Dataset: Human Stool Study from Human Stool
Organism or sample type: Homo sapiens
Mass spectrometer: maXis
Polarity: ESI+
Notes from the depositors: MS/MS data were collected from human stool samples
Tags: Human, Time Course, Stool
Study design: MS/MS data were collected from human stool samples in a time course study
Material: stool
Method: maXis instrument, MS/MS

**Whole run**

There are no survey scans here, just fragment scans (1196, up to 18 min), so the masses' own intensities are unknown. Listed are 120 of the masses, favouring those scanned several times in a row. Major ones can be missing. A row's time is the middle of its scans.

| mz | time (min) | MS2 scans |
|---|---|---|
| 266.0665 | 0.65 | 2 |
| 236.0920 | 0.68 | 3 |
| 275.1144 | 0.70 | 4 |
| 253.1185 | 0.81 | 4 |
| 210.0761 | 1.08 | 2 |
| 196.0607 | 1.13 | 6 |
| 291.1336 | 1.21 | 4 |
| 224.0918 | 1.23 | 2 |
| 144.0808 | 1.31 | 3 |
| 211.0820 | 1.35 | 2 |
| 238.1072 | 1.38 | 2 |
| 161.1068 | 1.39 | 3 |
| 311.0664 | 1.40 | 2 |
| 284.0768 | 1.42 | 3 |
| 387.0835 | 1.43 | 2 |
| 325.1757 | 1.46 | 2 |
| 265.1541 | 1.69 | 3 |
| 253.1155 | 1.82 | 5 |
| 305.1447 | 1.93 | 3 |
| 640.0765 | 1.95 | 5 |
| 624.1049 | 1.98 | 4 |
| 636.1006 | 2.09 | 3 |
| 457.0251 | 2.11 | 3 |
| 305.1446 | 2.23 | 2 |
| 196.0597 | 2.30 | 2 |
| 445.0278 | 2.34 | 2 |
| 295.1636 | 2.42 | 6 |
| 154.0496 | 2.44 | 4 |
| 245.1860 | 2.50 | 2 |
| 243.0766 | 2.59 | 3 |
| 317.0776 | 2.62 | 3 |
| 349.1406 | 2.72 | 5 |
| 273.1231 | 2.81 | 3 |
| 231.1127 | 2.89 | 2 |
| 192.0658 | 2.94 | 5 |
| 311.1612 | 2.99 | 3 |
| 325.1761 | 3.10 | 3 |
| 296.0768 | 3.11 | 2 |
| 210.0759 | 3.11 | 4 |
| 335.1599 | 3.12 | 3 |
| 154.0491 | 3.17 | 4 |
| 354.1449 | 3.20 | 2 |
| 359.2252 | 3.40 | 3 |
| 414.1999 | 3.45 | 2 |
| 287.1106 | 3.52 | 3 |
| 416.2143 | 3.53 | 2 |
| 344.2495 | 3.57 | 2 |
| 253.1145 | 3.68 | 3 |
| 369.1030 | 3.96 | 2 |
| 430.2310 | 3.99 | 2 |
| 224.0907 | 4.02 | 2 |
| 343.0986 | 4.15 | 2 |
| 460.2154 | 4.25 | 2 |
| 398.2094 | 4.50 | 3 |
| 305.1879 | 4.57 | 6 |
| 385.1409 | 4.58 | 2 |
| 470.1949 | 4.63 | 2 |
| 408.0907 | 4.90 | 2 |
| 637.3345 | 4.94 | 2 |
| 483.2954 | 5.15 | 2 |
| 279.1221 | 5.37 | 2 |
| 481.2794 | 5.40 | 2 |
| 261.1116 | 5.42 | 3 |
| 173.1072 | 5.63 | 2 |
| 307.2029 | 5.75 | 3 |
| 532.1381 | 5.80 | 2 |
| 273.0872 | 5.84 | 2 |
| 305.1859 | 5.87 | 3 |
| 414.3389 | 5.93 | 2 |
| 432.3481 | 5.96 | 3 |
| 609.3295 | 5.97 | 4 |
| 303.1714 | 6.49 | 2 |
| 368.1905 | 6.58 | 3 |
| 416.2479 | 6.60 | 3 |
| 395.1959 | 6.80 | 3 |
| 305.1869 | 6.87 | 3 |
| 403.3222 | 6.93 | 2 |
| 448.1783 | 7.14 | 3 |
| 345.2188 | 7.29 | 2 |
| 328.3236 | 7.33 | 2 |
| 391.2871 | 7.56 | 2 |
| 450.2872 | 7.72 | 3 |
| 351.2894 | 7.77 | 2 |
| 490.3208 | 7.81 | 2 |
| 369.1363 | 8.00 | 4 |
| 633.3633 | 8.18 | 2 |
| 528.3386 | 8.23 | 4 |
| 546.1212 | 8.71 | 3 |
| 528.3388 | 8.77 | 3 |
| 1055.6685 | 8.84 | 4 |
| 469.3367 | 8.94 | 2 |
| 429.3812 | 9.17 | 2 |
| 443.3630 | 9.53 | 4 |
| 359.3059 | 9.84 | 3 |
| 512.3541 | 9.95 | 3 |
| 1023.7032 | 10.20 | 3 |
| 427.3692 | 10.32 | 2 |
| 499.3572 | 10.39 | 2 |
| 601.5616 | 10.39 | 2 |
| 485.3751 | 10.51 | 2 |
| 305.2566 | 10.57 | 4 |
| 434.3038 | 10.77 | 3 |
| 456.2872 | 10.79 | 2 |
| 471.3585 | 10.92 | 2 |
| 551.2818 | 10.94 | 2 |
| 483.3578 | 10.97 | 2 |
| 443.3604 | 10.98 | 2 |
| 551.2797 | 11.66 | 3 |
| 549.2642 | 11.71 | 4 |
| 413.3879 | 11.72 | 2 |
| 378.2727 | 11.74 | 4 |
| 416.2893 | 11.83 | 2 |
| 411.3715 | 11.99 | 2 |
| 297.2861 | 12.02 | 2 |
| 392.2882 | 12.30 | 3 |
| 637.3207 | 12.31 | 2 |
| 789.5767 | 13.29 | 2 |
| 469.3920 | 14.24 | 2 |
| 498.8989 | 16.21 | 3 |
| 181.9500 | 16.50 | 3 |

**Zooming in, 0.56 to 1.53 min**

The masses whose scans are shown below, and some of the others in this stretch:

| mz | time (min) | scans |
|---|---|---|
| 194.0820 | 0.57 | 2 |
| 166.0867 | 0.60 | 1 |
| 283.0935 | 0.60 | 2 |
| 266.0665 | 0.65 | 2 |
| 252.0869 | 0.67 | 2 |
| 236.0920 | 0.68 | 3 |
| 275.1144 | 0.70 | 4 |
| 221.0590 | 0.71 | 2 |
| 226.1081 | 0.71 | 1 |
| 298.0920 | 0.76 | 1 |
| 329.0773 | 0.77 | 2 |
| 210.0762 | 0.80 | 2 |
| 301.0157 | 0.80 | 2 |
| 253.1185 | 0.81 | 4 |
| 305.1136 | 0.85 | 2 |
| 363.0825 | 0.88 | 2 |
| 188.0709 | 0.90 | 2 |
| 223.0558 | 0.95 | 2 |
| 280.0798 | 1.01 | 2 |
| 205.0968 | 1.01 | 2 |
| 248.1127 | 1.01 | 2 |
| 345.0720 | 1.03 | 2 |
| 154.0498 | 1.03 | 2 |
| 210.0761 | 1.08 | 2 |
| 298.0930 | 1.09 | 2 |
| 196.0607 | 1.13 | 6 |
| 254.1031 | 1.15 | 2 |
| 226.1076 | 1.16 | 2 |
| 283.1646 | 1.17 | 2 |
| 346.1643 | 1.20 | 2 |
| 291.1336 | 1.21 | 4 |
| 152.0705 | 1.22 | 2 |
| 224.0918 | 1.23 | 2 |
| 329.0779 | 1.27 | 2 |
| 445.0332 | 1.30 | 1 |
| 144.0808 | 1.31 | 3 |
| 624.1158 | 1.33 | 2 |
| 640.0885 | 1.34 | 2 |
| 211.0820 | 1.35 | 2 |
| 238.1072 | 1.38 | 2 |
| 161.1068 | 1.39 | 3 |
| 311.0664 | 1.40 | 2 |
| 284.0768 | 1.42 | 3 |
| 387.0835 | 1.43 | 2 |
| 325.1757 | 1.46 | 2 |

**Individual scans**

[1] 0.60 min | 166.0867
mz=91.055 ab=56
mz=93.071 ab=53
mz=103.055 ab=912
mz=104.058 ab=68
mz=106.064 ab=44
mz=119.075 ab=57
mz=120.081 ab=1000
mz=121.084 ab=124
Neutral formula C9H11NO2 ([M+H]+); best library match Phenylalanine, SMILES NC(Cc1ccccc1)C(=O)O.
Fragment ions: 91.055 C7H7+ benzyl/tropylium | 93.071 C7H9+ from *Cc1ccccc1 | 103.055 C8H7+ loss of CH5NO2 | 120.081 C8H10N+ phenylalanine immonium

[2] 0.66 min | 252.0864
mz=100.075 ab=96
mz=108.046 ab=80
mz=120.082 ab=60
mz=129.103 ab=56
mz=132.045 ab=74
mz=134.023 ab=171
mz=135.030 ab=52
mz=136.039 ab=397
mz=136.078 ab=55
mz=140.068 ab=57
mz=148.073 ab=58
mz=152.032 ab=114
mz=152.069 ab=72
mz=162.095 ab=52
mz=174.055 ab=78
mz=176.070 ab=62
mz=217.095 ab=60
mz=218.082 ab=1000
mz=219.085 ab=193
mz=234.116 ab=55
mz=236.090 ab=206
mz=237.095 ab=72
Ion formula probably C12H14NO5+.

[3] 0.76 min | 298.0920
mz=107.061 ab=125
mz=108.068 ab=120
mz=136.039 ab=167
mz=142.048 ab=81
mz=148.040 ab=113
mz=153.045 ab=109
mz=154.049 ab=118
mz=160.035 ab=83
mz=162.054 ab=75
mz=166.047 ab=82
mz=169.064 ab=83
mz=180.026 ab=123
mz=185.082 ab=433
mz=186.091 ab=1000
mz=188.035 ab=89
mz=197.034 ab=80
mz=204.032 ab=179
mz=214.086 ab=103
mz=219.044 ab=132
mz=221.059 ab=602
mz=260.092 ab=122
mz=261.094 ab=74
Mass differences fit C6H10O5 to 136.039.

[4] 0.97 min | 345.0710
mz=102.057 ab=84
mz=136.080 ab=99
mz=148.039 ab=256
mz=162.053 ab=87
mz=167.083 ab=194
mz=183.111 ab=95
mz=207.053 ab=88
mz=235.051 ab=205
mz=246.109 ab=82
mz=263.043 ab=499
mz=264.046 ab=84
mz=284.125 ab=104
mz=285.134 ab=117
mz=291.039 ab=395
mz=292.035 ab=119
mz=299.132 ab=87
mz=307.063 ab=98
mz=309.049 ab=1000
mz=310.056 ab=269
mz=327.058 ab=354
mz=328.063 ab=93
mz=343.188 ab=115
C16H13N2O7+; most likely C16H12N2O7 as [M+H]+. No structure assigned. This scan alone may not settle the call. Estimated probability 0.91.
Fragment ions: 148.039 C8H6NO2+ loss of C8H7NO5 | 309.049 C16H9N2O5+ loss of 2 H2O | 327.058 C16H11N2O6+ loss of H2O

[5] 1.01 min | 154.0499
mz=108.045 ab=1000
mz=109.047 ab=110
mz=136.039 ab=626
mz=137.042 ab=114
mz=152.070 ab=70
C7H8NO3+; most likely C7H7NO3 as [M+H]+. No structure assigned. This scan alone may not settle the call. Estimated probability 0.93.
Possible structures for C7H7NO3 [M+H]+ (probability): 5-Aminosalicylic acid, Nc1ccc(O)c(C(=O)O)c1 (0.20) | O=C1C=CC(CO)=CC1=NO (0.06) | 3-Hydroxyanthranilic acid, Nc1c(O)cccc1C(=O)O (0.04) | 2-Amino-5-hydroxybenzoic acid, Nc1ccc(O)cc1C(=O)O (0.03) | none of these (0.67)
Fragment ions: 108.045 C6H6NO+ loss of CH2O2 | 136.039 C7H6NO2+ loss of H2O

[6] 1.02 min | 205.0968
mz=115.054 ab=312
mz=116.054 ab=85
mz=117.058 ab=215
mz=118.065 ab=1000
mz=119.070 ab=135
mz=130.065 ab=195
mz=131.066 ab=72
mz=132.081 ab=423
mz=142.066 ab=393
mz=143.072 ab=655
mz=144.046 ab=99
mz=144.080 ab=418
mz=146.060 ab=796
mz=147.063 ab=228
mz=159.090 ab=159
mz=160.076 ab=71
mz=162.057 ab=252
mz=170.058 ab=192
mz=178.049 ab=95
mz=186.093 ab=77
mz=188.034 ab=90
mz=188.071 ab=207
Tentative: Tryptophan (C11H12N2O2, [M+H]+), NC(Cc1c[nH]c2ccccc12)C(=O)O, or a close isomer.
Fragment ions: 115.054 C9H7+ loss of C2H6N2O2 | 118.065 C8H8N+ loss of C3H5NO2 | 130.065 C9H8N+ loss of C2H5NO2 | 132.081 C9H10N+ loss of C2H3NO2 | 142.066 C10H8N+ loss of CH5NO2 | 144.080 C10H10N+ loss of CH3NO2 | 146.060 C9H8NO+ loss of C2H5NO | 159.090 C10H11N2+ loss of CH2O2 | 188.071 C11H10NO2+ loss of NH3

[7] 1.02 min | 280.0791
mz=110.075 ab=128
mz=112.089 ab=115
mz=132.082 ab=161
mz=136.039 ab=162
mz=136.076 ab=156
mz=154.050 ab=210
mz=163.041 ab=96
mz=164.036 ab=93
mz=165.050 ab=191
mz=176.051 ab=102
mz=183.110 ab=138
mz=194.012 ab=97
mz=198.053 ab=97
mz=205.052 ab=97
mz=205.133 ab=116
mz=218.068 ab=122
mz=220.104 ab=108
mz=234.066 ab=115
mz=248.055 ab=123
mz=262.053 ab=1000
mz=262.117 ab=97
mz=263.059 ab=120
Ion formula probably C13H14NO6+. Another ion of the same compound would help confirm this. Much of the strong signal is not assigned to this ion.

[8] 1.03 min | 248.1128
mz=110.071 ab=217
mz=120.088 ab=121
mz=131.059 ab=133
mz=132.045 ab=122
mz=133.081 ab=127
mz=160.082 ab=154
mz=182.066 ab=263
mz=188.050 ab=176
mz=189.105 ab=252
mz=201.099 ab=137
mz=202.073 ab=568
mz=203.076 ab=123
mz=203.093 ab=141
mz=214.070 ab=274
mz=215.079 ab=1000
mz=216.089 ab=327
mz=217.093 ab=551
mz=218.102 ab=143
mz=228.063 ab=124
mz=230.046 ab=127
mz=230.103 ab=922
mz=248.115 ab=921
Mass differences fit H2O to 230.103, CH2O to 218.102, CH4O to 216.089, CH3NO to 203.093. Candidate ion formulas, none certain: C11H22NOS2+ 0.09.

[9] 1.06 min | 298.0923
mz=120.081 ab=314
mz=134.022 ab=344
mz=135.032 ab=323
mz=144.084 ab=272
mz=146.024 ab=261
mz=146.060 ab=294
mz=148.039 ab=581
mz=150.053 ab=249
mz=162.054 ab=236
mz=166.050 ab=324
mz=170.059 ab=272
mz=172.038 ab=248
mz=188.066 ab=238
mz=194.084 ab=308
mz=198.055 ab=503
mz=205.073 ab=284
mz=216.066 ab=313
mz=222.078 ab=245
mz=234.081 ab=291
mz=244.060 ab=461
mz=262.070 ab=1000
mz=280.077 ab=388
Ion formula probably C13H16NO7+. Estimated probability 0.80.
Fragment ions: 120.081 C8H10N+ loss of C5H6O7 | 146.060 C9H8NO+ loss of C4H8O6 | 148.039 C8H6NO2+ loss of C5H10O5 | 162.054 C9H8NO2+ loss of C4H8O5 | 166.050 C8H8NO3+ loss of C5H8O4 | 170.059 C11H8NO+ | 172.038 C10H6NO2+ | 198.055 C12H8NO2+ | 205.073 C8H13O6+ loss of C5H3NO | 216.066 C12H10NO3+ | 222.078 C11H12NO4+ loss of C2H4O3 | 244.060 C13H10NO4+ loss of 3 H2O | 262.070 C13H12NO5+ loss of 2 H2O

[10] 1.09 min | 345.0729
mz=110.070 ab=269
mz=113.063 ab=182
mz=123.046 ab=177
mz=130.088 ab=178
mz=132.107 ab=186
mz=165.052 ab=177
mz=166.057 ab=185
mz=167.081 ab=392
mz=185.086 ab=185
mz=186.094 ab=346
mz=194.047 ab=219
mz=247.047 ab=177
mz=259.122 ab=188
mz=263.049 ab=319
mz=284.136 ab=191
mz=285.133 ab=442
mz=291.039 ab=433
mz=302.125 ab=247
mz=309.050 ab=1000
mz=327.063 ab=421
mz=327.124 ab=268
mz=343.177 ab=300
Ion formula probably C16H13N2O7+. This scan alone may not settle the call.

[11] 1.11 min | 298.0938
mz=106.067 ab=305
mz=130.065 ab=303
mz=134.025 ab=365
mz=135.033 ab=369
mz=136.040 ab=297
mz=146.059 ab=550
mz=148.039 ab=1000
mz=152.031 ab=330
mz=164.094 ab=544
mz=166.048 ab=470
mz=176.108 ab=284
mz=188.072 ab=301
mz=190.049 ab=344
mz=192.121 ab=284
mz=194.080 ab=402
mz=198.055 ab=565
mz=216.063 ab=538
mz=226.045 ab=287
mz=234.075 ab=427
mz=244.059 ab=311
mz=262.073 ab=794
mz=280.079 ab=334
Ion formula probably C13H16NO7+. Estimated probability 0.57.
Fragment ions: 106.067 C7H8N+ loss of C6H8O7 | 130.065 C9H8N+ loss of C4H8O7 | 134.025 C7H4NO2+ loss of C6H12O5 | 136.040 C7H6NO2+ loss of C6H10O5 | 146.059 C9H8NO+ loss of C4H8O6 | 148.039 C8H6NO2+ loss of C5H10O5 | 176.108 C11H14NO+ loss of C2H2O6 | 188.072 C11H10NO2+ loss of C2H6O5 | 190.049 C10H8NO3+ loss of C3H8O4 | 194.080 C10H12NO3+ loss of C3H4O4 | 198.055 C12H8NO2+ | 234.075 C12H12NO4+ loss of CH2O2 + H2O | 244.059 C13H10NO4+ loss of 3 H2O | 262.073 C13H12NO5+ loss of 2 H2O | 280.079 C13H14NO6+ loss of H2O

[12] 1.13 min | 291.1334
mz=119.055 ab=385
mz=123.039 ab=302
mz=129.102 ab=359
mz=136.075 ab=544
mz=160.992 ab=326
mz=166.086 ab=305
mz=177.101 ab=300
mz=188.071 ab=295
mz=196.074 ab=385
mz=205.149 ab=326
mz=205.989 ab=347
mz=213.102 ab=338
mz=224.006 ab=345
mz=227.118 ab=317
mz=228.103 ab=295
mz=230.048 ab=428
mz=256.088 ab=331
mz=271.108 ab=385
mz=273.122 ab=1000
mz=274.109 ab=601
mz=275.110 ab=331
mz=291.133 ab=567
Ion formula probably C15H19N2O4+. Estimated probability 0.61.
Fragment ions: 123.039 C2H7N2O4+ loss of C13H12 | 129.102 C6H13N2O+ loss of C9H6O3 | 136.075 C8H10NO+ loss of C7H9NO3 | 166.086 C9H12NO2+ loss of C6H7NO2 | 177.101 C10H13N2O+ loss of C5H6O3 | 188.071 C11H10NO2+ loss of C4H9NO2 | 196.074 C13H10NO+ | 213.102 C13H13N2O+ loss of C2H6O3 | 227.118 C14H15N2O+ loss of CH2O2 + H2O | 228.103 C14H14NO2+ loss of CH5NO2 | 273.122 C15H17N2O3+ loss of H2O | 274.109 C15H16NO4+ loss of NH3 | 291.133 precursor

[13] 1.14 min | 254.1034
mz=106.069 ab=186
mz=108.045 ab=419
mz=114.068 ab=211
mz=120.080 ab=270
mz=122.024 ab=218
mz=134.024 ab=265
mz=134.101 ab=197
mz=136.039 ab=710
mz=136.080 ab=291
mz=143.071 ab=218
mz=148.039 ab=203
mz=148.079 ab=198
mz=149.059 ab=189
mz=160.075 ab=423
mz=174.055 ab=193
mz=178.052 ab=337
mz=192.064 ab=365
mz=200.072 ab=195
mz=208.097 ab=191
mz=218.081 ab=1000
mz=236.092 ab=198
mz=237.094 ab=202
Ion formula probably C12H16NO5+. This scan alone may not settle the call. Estimated probability 0.81.
Fragment ions: 108.045 C6H6NO+ loss of C6H10O4 | 120.080 C8H10N+ loss of C4H6O5 | 122.024 C6H4NO2+ loss of C6H12O3 | 134.024 C7H4NO2+ loss of C5H12O3 | 136.039 C7H6NO2+ loss of C5H10O3 | 143.071 C7H11O3+ loss of C5H5NO2 | 148.039 C8H6NO2+ loss of C4H10O3 | 149.059 C9H9O2+ loss of C3H7NO3 | 160.075 C10H10NO+ loss of C2H6O4 | 174.055 C10H8NO2+ | 178.052 C9H8NO3+ loss of C3H8O2 | 192.064 C10H10NO3+ loss of C2H6O2 | 200.072 C12H10NO2+ loss of 3 H2O | 208.097 C11H14NO3+ loss of CH2O2 | 218.081 C12H12NO3+ loss of 2 H2O | 236.092 C12H14NO4+ loss of H2O

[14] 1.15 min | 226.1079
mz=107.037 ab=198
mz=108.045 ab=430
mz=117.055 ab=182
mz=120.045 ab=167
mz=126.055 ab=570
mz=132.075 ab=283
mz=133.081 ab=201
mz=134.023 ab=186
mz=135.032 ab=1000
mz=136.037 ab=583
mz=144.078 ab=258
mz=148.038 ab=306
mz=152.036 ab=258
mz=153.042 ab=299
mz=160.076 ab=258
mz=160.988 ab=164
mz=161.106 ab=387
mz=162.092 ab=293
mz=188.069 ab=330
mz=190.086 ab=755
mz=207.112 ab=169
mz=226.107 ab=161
Ion formula probably C11H16NO4+. Estimated probability 0.70.
Fragment ions: 108.045 C6H6NO+ loss of C5H10O3 | 117.055 C5H9O3+ loss of C6H7NO | 120.045 C7H6NO+ loss of C4H10O3 | 126.055 C6H8NO2+ loss of C5H8O2 | 148.038 C8H6NO2+ | 152.036 C7H6NO3+ loss of C4H10O | 160.076 C10H10NO+ | 162.092 C10H12NO+ loss of CH2O2 + H2O | 190.086 C11H12NO2+ loss of 2 H2O | 226.107 precursor

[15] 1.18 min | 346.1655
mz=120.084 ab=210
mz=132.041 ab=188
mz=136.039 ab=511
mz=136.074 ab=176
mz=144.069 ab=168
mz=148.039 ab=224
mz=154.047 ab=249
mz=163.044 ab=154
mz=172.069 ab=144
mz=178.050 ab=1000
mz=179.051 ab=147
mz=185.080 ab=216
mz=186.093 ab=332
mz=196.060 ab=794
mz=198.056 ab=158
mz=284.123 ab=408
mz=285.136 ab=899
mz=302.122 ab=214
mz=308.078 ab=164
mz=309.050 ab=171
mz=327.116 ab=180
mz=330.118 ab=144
Ion formula probably C19H24NO5+. This scan alone may not settle the call. Estimated probability 0.73.
Fragment ions: 136.039 C7H6NO2+ | 136.074 C8H10NO+ | 148.039 C8H6NO2+ loss of C11H18O3 | 178.050 C9H8NO3+ loss of C10H16O2 | 185.080 C9H13O4+ loss of C10H11NO | 186.093 C12H12NO+ loss of C7H12O4 | 196.060 C9H10NO4+ loss of C10H14O | 198.056 C12H8NO2+ loss of C7H16O3

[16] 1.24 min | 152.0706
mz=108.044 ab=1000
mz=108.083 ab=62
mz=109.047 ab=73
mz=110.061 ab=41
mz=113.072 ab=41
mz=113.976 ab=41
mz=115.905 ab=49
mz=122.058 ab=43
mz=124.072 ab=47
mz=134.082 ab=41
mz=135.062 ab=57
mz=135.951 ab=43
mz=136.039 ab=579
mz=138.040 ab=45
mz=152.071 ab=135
Candidate ion formulas, none certain: C8H10NO2+ 0.90. Top candidate: [M+H]+ of C8H9NO2. Assuming C8H10NO2+: fragment formulas: 136.039 C7H6NO2+, 110.061 C6H8NO+, 108.083 C7H10N+, 108.044 C6H6NO+.

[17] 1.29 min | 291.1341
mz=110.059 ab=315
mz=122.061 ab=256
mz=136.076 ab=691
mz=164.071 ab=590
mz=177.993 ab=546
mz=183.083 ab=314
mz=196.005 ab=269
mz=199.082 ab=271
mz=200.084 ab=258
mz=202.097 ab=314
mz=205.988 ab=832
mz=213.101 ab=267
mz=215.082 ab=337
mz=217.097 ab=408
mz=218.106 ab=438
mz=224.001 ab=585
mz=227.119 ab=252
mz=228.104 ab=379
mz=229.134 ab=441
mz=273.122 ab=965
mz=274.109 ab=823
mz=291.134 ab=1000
C15H19N2O4+; most likely C15H18N2O4 as [M+H]+. No structure assigned. Estimated probability 0.80.
Fragment ions: 110.059 C6H8NO+ loss of C9H11NO3 | 122.061 C7H8NO+ loss of C8H11NO3 | 136.076 C8H10NO+ loss of C7H9NO3 | 164.071 C9H10NO2+ loss of C6H9NO2 | 213.101 C13H13N2O+ loss of C2H6O3 | 215.082 C12H11N2O2+ loss of C3H8O2 | 217.097 C12H13N2O2+ loss of C3H6O2 | 227.119 C14H15N2O+ loss of CH2O2 + H2O | 228.104 C14H14NO2+ loss of CH5NO2 | 229.134 C14H17N2O+ loss of CH2O3 | 273.122 C15H17N2O3+ loss of H2O | 274.109 C15H16NO4+ loss of NH3 | 291.134 precursor

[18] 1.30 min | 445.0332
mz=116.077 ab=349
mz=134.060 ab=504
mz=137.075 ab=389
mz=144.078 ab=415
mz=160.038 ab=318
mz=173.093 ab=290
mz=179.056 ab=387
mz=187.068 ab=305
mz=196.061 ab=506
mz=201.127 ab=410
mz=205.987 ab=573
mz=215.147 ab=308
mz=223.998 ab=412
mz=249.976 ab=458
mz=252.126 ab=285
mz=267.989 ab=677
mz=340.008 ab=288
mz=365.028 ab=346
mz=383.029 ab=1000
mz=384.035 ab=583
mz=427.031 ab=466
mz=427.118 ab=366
Candidate ion formulas, none certain: C16H17N2O9S2+ 0.08.

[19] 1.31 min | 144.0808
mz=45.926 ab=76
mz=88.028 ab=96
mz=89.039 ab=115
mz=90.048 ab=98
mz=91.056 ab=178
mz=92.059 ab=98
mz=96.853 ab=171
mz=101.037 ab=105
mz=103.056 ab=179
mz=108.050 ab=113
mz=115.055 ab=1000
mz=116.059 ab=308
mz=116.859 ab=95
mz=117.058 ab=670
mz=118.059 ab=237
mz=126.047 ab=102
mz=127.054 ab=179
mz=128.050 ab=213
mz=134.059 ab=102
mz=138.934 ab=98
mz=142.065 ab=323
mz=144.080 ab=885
Ion formula C10H10N+; adduct and structure open. Estimated probability 1.00.
Fragment ions: 89.039 C7H5+ loss of C3H5N | 91.056 C7H7+ loss of C3H3N | 101.037 C8H5+ loss of C2H5N | 103.056 C8H7+ loss of C2H3N | 115.055 C9H7+ loss of CH3N | 127.054 C10H7+ loss of NH3 | 128.050 C9H6N+ loss of CH4 | 144.080 precursor

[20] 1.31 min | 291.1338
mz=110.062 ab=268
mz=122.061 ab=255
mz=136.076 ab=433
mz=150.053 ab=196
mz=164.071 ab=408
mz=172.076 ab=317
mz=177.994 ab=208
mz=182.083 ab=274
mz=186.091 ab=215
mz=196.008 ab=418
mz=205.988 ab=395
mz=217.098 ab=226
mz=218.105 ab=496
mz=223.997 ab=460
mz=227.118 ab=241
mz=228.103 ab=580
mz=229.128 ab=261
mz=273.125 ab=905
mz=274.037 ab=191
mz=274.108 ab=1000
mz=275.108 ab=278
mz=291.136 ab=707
Ion formula probably C15H19N2O4+. Estimated probability 0.67.
Fragment ions: 122.061 C7H8NO+ loss of C8H11NO3 | 136.076 C8H10NO+ loss of C7H9NO3 | 164.071 C9H10NO2+ loss of C6H9NO2 | 172.076 C11H10NO+ loss of C4H9NO3 | 186.091 C12H12NO+ loss of C3H7NO3 | 217.098 C12H13N2O2+ loss of C3H6O2 | 227.118 C14H15N2O+ loss of CH2O2 + H2O | 228.103 C14H14NO2+ loss of CH5NO2 | 273.125 C15H17N2O3+ loss of H2O | 274.108 C15H16NO4+ loss of NH3 | 291.136 precursor

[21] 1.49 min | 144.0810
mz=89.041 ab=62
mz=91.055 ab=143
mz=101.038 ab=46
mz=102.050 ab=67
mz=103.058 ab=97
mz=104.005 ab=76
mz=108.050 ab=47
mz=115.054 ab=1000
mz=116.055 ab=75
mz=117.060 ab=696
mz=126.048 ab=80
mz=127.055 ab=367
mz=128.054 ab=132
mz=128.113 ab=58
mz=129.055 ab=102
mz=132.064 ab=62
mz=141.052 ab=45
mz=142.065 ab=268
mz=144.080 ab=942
Ion formula C10H10N+; adduct and structure open. Estimated probability 1.00. Class: Indoles and derivatives.
Fragment ions: 91.055 C7H7+ loss of C3H3N | 101.038 C8H5+ loss of C2H5N | 115.054 C9H7+ loss of CH3N | 127.055 C10H7+ loss of NH3 | 144.080 precursor

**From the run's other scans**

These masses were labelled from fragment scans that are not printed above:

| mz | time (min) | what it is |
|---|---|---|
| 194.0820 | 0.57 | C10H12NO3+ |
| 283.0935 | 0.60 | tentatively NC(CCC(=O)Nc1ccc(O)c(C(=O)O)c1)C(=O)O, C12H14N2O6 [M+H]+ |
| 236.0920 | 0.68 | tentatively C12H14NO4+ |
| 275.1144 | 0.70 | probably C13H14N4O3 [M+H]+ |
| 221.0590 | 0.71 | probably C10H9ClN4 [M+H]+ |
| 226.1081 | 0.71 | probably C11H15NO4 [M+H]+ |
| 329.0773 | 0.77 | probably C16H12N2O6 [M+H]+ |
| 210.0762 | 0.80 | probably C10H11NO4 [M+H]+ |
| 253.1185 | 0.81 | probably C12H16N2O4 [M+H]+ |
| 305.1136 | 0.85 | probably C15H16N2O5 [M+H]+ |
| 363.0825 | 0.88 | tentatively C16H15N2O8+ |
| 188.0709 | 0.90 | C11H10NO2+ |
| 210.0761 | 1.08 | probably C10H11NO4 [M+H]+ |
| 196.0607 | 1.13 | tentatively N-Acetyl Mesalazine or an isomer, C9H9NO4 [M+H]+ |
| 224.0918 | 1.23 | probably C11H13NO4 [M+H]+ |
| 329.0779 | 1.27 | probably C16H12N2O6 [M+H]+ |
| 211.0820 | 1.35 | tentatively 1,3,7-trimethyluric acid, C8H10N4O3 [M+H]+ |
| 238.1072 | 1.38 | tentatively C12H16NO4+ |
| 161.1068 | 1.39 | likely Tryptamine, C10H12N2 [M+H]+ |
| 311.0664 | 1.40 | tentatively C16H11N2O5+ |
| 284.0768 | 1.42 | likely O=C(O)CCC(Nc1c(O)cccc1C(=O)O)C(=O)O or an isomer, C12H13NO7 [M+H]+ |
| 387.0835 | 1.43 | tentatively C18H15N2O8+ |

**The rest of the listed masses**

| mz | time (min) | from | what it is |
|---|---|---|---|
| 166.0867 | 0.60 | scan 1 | putatively Phenylalanine, C9H11NO2 [M+H]+ |
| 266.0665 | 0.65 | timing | probably [M+H-NH3]+ of the molecule that gives 283.0935 (tentatively NC(CCC(=O)Nc1ccc(O)c(C(=O)O)c1)C(=O)O) |
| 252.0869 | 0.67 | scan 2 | tentatively C12H14NO5+ |
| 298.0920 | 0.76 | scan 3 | not assigned |
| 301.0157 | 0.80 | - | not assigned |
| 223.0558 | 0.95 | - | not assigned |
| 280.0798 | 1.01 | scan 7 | tentatively C13H14NO6+ (the spectrum may be mixed) |
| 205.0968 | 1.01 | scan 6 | tentatively Tryptophan or an isomer, C11H12N2O2 [M+H]+ |
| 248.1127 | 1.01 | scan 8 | not assigned |
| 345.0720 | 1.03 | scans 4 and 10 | probably C16H12N2O7 [M+H]+ |
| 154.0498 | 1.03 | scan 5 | probably C7H7NO3 [M+H]+ |
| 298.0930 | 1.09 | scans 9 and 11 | tentatively C13H16NO7+ |
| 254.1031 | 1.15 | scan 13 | tentatively C12H16NO5+ |
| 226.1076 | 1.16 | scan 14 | tentatively C11H16NO4+ |
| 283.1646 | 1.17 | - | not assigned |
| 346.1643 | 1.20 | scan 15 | tentatively C19H24NO5+ |
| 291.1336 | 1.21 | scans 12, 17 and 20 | probably C15H18N2O4 [M+H]+ |
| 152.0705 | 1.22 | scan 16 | not assigned |
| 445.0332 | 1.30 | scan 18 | not assigned |
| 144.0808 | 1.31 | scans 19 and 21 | C10H10N+ |
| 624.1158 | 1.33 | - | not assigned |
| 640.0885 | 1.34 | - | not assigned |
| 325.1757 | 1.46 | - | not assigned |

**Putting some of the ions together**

- At 0.60 min, 2 masses probably come from one molecule, tentatively NC(CCC(=O)Nc1ccc(O)c(C(=O)O)c1)C(=O)O (C12H14N2O6): 283.0935 [M+H]+ and 266.0665 [M+H-NH3]+.